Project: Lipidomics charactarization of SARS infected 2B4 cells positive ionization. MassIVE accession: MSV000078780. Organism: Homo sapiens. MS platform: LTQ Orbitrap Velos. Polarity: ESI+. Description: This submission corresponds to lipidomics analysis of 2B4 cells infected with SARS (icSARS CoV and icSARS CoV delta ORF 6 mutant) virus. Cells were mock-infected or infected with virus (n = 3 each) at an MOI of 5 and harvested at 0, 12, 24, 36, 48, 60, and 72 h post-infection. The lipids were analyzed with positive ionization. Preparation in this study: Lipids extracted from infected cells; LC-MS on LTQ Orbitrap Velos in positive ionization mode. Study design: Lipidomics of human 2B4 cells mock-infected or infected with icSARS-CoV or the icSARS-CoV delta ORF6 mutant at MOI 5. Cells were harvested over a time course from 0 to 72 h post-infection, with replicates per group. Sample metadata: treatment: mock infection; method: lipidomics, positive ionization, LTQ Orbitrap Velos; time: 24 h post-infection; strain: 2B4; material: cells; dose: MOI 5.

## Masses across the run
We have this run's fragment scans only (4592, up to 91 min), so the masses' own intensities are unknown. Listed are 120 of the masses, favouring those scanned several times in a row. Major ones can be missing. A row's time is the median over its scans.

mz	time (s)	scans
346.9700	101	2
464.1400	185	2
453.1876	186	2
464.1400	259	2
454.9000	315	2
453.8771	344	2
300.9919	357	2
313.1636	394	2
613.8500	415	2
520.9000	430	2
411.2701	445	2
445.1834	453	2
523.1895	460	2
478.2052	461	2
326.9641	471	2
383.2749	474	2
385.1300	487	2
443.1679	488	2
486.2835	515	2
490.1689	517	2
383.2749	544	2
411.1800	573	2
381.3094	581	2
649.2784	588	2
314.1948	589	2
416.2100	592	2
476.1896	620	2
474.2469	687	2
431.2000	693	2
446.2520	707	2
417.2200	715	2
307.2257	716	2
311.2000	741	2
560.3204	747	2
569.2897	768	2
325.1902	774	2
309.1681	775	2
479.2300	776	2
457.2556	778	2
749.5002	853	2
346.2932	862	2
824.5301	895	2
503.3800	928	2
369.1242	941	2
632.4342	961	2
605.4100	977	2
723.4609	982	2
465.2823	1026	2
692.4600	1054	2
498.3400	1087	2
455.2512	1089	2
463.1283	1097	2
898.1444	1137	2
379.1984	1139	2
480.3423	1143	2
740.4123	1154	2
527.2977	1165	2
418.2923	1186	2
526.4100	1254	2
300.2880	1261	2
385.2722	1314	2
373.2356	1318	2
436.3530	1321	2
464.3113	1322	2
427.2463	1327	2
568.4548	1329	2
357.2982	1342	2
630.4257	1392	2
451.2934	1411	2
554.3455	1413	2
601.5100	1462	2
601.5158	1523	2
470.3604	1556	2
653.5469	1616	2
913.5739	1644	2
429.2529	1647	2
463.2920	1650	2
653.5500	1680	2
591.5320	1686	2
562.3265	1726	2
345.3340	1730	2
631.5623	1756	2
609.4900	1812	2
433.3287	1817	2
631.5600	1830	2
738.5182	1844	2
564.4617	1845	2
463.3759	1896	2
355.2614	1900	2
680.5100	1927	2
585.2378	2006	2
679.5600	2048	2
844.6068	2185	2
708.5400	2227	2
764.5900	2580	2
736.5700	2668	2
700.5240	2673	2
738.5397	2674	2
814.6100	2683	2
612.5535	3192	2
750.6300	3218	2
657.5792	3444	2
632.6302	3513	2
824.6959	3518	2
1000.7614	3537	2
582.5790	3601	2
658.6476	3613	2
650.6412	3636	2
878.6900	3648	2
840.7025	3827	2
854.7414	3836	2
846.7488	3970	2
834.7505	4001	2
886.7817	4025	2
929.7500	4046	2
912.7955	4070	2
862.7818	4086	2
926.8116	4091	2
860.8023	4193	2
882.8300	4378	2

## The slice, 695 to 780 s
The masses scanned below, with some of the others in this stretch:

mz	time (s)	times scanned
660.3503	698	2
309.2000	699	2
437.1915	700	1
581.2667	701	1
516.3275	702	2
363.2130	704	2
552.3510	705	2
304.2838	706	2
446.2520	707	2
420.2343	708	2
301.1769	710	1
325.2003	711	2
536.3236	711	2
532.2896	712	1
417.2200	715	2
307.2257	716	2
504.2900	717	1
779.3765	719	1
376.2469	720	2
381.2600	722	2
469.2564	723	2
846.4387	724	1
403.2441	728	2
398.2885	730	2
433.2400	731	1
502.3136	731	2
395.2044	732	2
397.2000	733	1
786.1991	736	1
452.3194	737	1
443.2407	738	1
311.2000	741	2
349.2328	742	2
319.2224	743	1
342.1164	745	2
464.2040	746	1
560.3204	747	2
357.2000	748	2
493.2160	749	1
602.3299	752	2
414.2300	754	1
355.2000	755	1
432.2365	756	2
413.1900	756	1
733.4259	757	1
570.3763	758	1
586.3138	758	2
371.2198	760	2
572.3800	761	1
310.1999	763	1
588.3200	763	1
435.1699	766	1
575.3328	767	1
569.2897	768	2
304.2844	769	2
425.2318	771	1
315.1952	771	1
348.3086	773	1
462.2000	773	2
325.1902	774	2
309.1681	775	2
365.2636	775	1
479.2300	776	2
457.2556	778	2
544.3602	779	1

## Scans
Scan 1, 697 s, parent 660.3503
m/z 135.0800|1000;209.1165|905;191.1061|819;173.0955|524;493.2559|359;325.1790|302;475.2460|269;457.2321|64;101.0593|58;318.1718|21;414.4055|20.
Likely CC(C)(c1ccc(OCC(O)CO)cc1)c1ccc(OCC(O)COc2ccc(C(C)(C)c3ccc(OCC4CO4)cc3)cc2)cc1 (C39H46O8, [M+NH4]+). Likely class: Benzene and substituted derivatives.
Possible structures for C39H46O8 [M+NH4]+ (probability): 0.77 CC(C)(c1ccc(OCC(O)CO)cc1)c1ccc(OCC(O)COc2ccc(C(C)(C)c3ccc(OCC4CO4)cc3)cc2)cc1 | 0.23 not listed
Peak formulas, by exact mass: 101.0593 C5H9O2+ | 135.0800 C9H11O+ | 173.0955 C12H13O+ | 191.1061 C12H15O2+ (*C(C)(C)c1ccc(OCC2CO2)cc1) | 209.1165 C12H17O3+ (*C(C)(C)c1ccc(OCC(O)CO)cc1) | 325.1790 C21H25O3+ | 475.2460 C30H35O5+ (loss of C9H15NO3) | 493.2559 C30H37O6+ (loss of C9H13NO2)

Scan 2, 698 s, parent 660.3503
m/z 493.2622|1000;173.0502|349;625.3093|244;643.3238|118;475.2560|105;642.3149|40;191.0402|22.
Composition C39H50NO8+; not identified further. This scan alone may not settle the call.

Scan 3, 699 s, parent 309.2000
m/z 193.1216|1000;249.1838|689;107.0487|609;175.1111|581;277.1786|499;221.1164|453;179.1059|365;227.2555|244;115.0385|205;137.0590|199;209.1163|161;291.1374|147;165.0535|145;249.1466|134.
Fragments with one fitting formula: 107.0487 C7H7O+. No formula scored well. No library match.

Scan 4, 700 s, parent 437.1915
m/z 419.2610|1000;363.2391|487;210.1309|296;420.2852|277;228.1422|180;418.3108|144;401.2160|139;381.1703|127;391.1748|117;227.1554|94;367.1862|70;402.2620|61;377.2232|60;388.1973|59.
Best ion formula, uncertain: C24H30NaO6+. This scan alone may not settle the call. Much of the strong signal is not assigned to this ion.

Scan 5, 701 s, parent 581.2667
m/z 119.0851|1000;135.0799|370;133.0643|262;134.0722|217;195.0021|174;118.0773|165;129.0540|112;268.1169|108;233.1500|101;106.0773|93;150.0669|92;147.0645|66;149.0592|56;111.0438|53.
Fragments with one fitting formula: 135.0799 C9H11O+, 129.0540 C6H9O3+, 119.0851 C9H11+, 111.0438 C6H7O2+. No formula scored well. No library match.

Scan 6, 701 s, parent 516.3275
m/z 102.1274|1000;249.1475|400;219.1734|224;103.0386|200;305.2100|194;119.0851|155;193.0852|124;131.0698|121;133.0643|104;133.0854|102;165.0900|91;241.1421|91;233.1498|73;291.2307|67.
Fragments with one fitting formula: 133.0854 C6H13O3+, 131.0698 C6H11O3+, 119.0851 C9H11+, 103.0386 C4H7O3+, 102.1274 C6H16N+. Formula candidates: C30H46NO6+, score 0.20. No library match.

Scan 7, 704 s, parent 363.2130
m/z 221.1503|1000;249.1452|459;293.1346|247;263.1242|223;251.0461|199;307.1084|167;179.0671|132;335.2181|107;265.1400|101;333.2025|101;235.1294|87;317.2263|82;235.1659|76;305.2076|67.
Neutral losses: CO to 335.2181, CH2O to 333.2025. No formula scored well. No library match.

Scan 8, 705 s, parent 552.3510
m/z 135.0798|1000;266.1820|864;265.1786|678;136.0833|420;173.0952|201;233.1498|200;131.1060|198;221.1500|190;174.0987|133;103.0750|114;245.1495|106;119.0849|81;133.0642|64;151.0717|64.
Fragments with one fitting formula: 135.0798 C9H11O+, 131.1060 C7H15O2+, 119.0849 C9H11+, 103.0750 C5H11O2+. No formula scored well. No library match.

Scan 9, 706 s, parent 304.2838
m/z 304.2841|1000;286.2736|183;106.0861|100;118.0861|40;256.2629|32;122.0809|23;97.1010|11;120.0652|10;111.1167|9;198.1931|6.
[M+H]+ of C17H37NO3; a weak lead is N,N-bis(2-hydroxyethyl)tridecan-1-amine oxide, CCCCCCCCCCCCC[N+]([O-])(CCO)CCO or something close to it.
Peak formulas, by exact mass: 97.1010 C7H13+ | 106.0861 C4H12NO2+ (loss of C13H26O) | 111.1167 C8H15+ | 118.0861 C5H12NO2+ (loss of C12H26O) | 120.0652 C4H10NO3+ (loss of C13H28) | 122.0809 C4H12NO3+ (loss of C13H26) | 256.2629 C16H34NO+ (loss of CH4O2) | 286.2736 C17H36NO2+ (loss of H2O) | 304.2841 precursor

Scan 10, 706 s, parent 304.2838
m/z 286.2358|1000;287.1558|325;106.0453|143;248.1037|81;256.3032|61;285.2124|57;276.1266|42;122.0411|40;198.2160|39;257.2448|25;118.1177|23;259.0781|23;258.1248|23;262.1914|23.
Composition C17H38NO3+; not identified further. This scan alone may not settle the call. Much of the strong signal is not assigned to this ion.

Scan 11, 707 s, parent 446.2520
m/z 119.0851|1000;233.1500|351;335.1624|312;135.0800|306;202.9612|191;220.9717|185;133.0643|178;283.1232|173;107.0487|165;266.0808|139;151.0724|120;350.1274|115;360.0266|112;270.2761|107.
Best ion formula, uncertain: C25H36NO6+.
Peak formulas, by exact mass: 107.0487 C7H7O+ | 119.0851 C9H11+ | 133.0643 C9H9O+ | 135.0800 C9H11O+ | 335.1624 C22H23O3+

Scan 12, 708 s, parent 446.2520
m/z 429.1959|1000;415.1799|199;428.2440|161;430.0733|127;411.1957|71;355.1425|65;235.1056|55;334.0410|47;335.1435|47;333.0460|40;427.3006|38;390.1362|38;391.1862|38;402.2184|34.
Best ion formula, uncertain: C25H36NO6+. This scan alone may not settle the call. Much of the strong signal is not assigned to this ion.

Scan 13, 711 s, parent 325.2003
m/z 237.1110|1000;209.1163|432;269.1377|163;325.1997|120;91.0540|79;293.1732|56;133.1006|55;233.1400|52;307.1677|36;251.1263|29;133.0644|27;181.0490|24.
Best ion formula, uncertain: C18H29O5+. This scan alone may not settle the call.
Peak formulas, by exact mass: 91.0540 C7H7+ | 133.1006 C10H13+ (loss of C8H16O5) | 209.1163 C12H17O3+ (loss of C6H12O2) | 237.1110 C13H17O4+ (loss of C5H12O) | 269.1377 C14H21O5+ (loss of C4H8) | 293.1732 C17H25O4+ (loss of CH4O) | 325.1997 precursor

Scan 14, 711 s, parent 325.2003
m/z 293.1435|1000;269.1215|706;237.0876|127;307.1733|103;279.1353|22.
Best ion formula, uncertain: C18H29O5+. This scan alone may not settle the call. Much of the strong signal is not assigned to this ion.

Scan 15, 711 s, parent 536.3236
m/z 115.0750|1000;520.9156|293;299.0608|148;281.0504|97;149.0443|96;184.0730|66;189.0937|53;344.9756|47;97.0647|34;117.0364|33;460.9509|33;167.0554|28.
Fragments with one fitting formula: 115.0750 C6H11O2+. Formula candidates: C26H50NO8S+, score 0.11. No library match.

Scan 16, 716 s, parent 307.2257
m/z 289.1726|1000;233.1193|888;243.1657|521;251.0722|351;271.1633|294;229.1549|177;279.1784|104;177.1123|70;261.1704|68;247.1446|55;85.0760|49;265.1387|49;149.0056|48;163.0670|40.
Composition C19H31O3+; not identified further. This scan alone may not settle the call. Much of the strong signal is not assigned to this ion.

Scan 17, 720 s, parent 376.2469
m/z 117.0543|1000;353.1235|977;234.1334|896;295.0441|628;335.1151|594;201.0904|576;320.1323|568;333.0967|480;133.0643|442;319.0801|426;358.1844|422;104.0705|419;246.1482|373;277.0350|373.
Best ion formula, uncertain: C22H34NO4+.

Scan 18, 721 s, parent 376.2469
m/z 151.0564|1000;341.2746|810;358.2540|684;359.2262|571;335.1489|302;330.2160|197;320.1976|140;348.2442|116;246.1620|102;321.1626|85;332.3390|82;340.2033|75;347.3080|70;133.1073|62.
Best ion formula, uncertain: C22H34NO4+. Much of the strong signal is not assigned to this ion.

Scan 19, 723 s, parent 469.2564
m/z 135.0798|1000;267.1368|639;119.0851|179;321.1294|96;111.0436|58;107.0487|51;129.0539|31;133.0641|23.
Best ion formula, uncertain: C28H37O6+. This scan alone may not settle the call.
Peak formulas, by exact mass: 107.0487 C7H7O+ | 111.0436 C6H7O2+ | 119.0851 C9H11+ | 135.0798 C9H11O+ | 267.1368 C18H19O2+

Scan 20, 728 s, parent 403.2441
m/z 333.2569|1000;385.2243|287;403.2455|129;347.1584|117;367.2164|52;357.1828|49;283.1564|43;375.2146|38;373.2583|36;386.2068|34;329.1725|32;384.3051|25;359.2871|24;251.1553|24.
Best ion formula, uncertain: C22H36NaO5+. This ion alone may not settle the call. Much of the strong signal is not assigned to this ion.

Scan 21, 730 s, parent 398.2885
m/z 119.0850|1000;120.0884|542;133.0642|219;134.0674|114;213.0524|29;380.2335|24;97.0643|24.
Best ion formula, uncertain: C22H40NO5+. This scan alone may not settle the call.
Peak formulas, by exact mass: 119.0850 C9H11+ | 133.0642 C9H9O+

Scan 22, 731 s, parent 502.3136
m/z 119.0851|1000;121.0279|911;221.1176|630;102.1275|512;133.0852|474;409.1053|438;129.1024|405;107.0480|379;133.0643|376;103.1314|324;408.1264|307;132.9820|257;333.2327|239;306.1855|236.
Best ion formula, uncertain: C29H44NO6+.

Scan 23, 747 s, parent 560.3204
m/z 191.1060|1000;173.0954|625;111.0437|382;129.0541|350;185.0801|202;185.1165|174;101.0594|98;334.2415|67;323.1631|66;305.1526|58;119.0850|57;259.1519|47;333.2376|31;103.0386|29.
C31H46NO8+; most likely C31H42O8 as [M+NH4]+. No structure assigned. Likely class: Benzene and substituted derivatives.
Peak formulas, by exact mass: 101.0594 C5H9O2+ | 111.0437 C6H7O2+ | 119.0850 C9H11+ | 129.0541 C6H9O3+ | 173.0954 C12H13O+ | 185.0801 C9H13O4+ | 185.1165 C10H17O3+ | 191.1060 C12H15O2+ | 259.1519 C13H23O5+ | 305.1526 C21H21O2+ | 323.1631 C21H23O3+

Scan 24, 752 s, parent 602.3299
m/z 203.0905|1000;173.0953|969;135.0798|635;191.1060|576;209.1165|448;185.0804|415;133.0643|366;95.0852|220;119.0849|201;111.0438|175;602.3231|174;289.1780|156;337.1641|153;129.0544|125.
Formula candidates: C33H48NO9+, score 0.69. Assuming C33H48NO9+: fragments: 337.1641 C18H25O6+, 289.1780 C18H25O3+, 209.1165 C12H17O3+, 203.0905 C9H15O5+, 191.1060 C12H15O2+, 185.0804 C9H13O4+, 173.0953 C12H13O+, 135.0798 C9H11O+, 133.0643 C9H9O+, 129.0544 C6H9O3+, 119.0849 C9H11+, 111.0438 C6H7O2+, 95.0852 C7H11+. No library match.

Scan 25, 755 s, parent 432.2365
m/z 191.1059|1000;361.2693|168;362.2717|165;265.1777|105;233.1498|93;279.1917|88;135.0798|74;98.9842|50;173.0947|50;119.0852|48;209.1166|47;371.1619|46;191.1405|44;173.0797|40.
[M+NH4]+ of C24H30O6; a weak lead is CC(C)(c1ccc(OCC(O)COCC2CO2)cc1)c1ccc(OCC2CO2)cc1 or something close to it. Likely class: Benzene and substituted derivatives.
Possible structures for C24H30O6 [M+NH4]+ (probability): 0.14 CC(C)(c1ccc(OCC(O)COCC2CO2)cc1)c1ccc(OCC2CO2)cc1 | 0.86 not listed
Peak formulas, by exact mass: 119.0852 C9H11+ | 135.0798 C9H11O+ | 173.0797 C8H13O4+ | 173.0947 C12H13O+ | 191.1059 C12H15O2+ | 209.1166 C12H17O3+ | 265.1777 C16H25O3+ (loss of C8H9NO3)

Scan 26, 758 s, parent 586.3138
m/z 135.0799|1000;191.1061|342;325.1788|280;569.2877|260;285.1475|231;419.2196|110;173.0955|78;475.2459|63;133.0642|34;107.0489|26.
[M+NH4]+ of C36H40O6; a weak lead is CC(C)(c1ccc(O)cc1)c1ccc(OCC(O)COc2ccc(C(C)(C)c3ccc(OCC4CO4)cc3)cc2)cc1 or something close to it. Likely class: Benzene and substituted derivatives.
Possible structures for C36H40O6 [M+NH4]+ (probability): 0.22 CC(C)(c1ccc(O)cc1)c1ccc(OCC(O)COc2ccc(C(C)(C)c3ccc(OCC4CO4)cc3)cc2)cc1 | 0.22 CC1(C)c2ccc(cc2)OCC(O)COc2ccc(cc2)C(C)(C)c2ccc(cc2)OCC(O)COc2ccc1cc2 | 0.56 not listed
Peak formulas, by exact mass: 135.0799 C9H11O+ | 173.0955 C12H13O+ | 191.1061 C12H15O2+ | 285.1475 C18H21O3+ | 325.1788 C21H25O3+ | 419.2196 C27H31O4+ (loss of C9H13NO2) | 475.2459 C30H35O5+ (loss of C6H9NO) | 569.2877 C36H41O6+ (loss of NH3)

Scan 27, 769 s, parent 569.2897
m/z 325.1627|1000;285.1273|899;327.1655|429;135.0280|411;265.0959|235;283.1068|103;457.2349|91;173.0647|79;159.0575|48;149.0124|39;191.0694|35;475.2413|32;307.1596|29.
C36H41O6+; most likely C36H40O6 as [M+H]+. No structure assigned. Likely class: Benzene and substituted derivatives. This scan alone may not settle the call.
Possible structures for C36H40O6 [M+H]+ (probability): 0.22 CC1(C)c2ccc(cc2)OCC(O)COc2ccc(cc2)C(C)(C)c2ccc(cc2)OCC(O)COc2ccc1cc2 | 0.18 CC(C)(c1ccc(O)cc1)c1ccc(OCC(O)COc2ccc(C(C)(C)c3ccc(OCC4CO4)cc3)cc2)cc1 | 0.60 not listed
Peak formulas, by exact mass: 135.0280 C4H7O5+ | 285.1273 C21H17O+ | 325.1627 C17H25O6+ | 457.2349 C30H33O4+ (loss of C6H8O2)

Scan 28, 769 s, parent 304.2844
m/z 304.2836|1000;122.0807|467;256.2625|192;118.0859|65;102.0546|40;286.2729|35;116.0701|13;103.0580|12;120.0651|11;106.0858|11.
[M+H]+ of C17H37NO3; a weak lead is N,N-bis(2-hydroxyethyl)tridecan-1-amine oxide, CCCCCCCCCCCCC[N+]([O-])(CCO)CCO or something close to it. Likely class: Organonitrogen compounds.
Possible structures for C17H37NO3 [M+H]+ (probability): 0.38 N,N-bis(2-hydroxyethyl)tridecan-1-amine oxide, CCCCCCCCCCCCC[N+]([O-])(CCO)CCO | 0.62 not listed
Peak formulas, by exact mass: 102.0546 C4H8NO2+ | 118.0859 C5H12NO2+ (loss of C12H26O) | 122.0807 C4H12NO3+ (loss of C13H26) | 256.2625 C16H34NO+ (loss of CH4O2) | 286.2729 C17H36NO2+ (loss of H2O) | 304.2836 precursor

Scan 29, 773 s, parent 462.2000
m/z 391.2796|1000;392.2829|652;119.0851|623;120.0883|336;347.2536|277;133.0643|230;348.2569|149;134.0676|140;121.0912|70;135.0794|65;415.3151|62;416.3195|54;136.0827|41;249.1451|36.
Best ion formula, uncertain: C26H28N3O5+. This scan alone may not settle the call.

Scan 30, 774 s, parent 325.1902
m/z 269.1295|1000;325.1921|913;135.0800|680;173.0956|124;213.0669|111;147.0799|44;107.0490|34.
Fragments with one fitting formula: 135.0800 C9H11O+. Formula candidates: C19H30ClO2+, score 0.17. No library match.

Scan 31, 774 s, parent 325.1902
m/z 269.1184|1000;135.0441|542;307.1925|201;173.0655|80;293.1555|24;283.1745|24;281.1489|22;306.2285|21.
Formula candidates: C20H25N2O2+, score 0.12. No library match.

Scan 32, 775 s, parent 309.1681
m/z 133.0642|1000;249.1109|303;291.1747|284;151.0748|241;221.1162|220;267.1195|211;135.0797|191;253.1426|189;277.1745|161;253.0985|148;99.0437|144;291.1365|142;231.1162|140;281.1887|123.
Best ion formula, uncertain: C17H25O5+. This spectrum alone may not be enough to confirm it.
Peak formulas, by exact mass: 99.0437 C5H7O2+ | 133.0642 C9H9O+ (loss of C8H16O4) | 135.0797 C9H11O+ (loss of C8H14O4) | 151.0748 C9H11O2+ (loss of C8H14O3) | 221.1162 C13H17O3+ (loss of C4H8O2) | 249.1109 C14H17O4+ (loss of C3H8O) | 253.1426 C14H21O4+ (loss of C3H4O)

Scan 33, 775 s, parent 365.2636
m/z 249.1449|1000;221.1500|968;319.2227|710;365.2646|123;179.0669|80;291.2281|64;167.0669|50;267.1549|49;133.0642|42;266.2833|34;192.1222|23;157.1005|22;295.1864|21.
Neutral losses: C2H6O to 319.2227. Formula candidates: C20H36F3O2+, score 0.18. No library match.

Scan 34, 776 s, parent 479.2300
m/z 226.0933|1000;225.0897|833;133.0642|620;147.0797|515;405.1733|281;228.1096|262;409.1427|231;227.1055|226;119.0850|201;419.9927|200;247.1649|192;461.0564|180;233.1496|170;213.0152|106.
Fragments with one fitting formula: 119.0850 C9H11+. No formula scored well. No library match.

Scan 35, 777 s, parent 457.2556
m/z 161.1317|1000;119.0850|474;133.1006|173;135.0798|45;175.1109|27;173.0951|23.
Best ion formula, uncertain: C27H37O6+. This scan alone may not settle the call.
Peak formulas, by exact mass: 119.0850 C9H11+ | 133.1006 C10H13+ | 135.0798 C9H11O+ | 161.1317 C12H17+

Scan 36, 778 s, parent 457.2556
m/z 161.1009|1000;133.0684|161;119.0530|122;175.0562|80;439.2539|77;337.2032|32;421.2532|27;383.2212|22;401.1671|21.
Best ion formula, uncertain: C27H37O6+. This scan alone may not settle the call. Much of the strong signal is not assigned to this ion.

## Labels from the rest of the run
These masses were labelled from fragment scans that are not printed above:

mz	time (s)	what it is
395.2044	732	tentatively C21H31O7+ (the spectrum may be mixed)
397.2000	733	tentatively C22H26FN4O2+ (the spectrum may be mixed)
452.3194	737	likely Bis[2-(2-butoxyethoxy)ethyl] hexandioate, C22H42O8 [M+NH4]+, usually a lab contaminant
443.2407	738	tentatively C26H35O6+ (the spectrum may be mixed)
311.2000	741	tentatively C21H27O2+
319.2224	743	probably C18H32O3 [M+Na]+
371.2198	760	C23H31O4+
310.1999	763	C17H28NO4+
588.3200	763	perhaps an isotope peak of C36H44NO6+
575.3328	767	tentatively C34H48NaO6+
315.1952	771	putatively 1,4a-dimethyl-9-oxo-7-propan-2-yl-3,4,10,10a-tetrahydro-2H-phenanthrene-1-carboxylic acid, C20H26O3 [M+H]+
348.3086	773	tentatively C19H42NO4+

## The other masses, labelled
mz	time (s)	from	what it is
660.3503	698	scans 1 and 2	likely CC(C)(c1ccc(OCC(O)CO)cc1)c1ccc(OCC(O)COc2ccc(C(C)(C)c3ccc(OCC4CO4)cc3)cc2)cc1, C39H46O8 [M+NH4]+, usually a lab contaminant
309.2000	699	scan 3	no label
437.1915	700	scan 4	tentatively C24H30NaO6+ (the spectrum may be mixed)
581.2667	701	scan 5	no label
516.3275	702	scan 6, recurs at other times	no label (perhaps background, or a peak's tail)
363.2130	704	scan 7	no label
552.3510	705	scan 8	no label
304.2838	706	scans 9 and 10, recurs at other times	tentatively N,N-bis(2-hydroxyethyl)tridecan-1-amine oxide or an isomer, C17H37NO3 [M+H]+, usually a lab contaminant (perhaps background, or a peak's tail)
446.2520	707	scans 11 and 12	tentatively C25H36NO6+
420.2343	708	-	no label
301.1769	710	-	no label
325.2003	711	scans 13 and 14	tentatively C18H29O5+
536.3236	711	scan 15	no label
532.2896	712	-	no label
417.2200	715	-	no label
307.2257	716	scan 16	probably C19H31O3+ (the spectrum may be mixed)
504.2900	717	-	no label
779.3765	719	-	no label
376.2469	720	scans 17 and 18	tentatively C22H34NO4+
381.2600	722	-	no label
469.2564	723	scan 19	tentatively C28H37O6+
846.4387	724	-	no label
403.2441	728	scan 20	tentatively C22H36NaO5+ (the spectrum may be mixed)
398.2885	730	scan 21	tentatively C22H40NO5+
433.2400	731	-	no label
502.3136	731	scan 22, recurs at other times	tentatively C29H44NO6+ (perhaps background, or a peak's tail)
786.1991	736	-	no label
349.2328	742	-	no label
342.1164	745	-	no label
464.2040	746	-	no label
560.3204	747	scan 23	probably C31H42O8 [M+NH4]+
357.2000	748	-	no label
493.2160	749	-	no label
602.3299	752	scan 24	no label
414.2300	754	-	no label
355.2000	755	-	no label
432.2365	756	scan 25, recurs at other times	tentatively CC(C)(c1ccc(OCC(O)COCC2CO2)cc1)c1ccc(OCC2CO2)cc1 or an isomer, C24H30O6 [M+NH4]+ (perhaps background, or a peak's tail)
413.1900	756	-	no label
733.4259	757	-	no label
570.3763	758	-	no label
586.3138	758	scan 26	tentatively CC(C)(c1ccc(O)cc1)c1ccc(OCC(O)COc2ccc(C(C)(C)c3ccc(OCC4CO4)cc3)cc2)cc1 or an isomer, C36H40O6 [M+NH4]+, usually a lab contaminant
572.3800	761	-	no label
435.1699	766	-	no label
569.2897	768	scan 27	probably C36H40O6 [M+H]+
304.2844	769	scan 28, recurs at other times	tentatively N,N-bis(2-hydroxyethyl)tridecan-1-amine oxide or an isomer, C17H37NO3 [M+H]+, usually a lab contaminant (perhaps background, or a peak's tail)
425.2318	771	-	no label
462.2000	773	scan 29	tentatively C26H28N3O5+
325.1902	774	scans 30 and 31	no label
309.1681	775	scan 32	tentatively C17H25O5+
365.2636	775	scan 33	no label
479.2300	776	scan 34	no label
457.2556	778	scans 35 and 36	tentatively C27H37O6+
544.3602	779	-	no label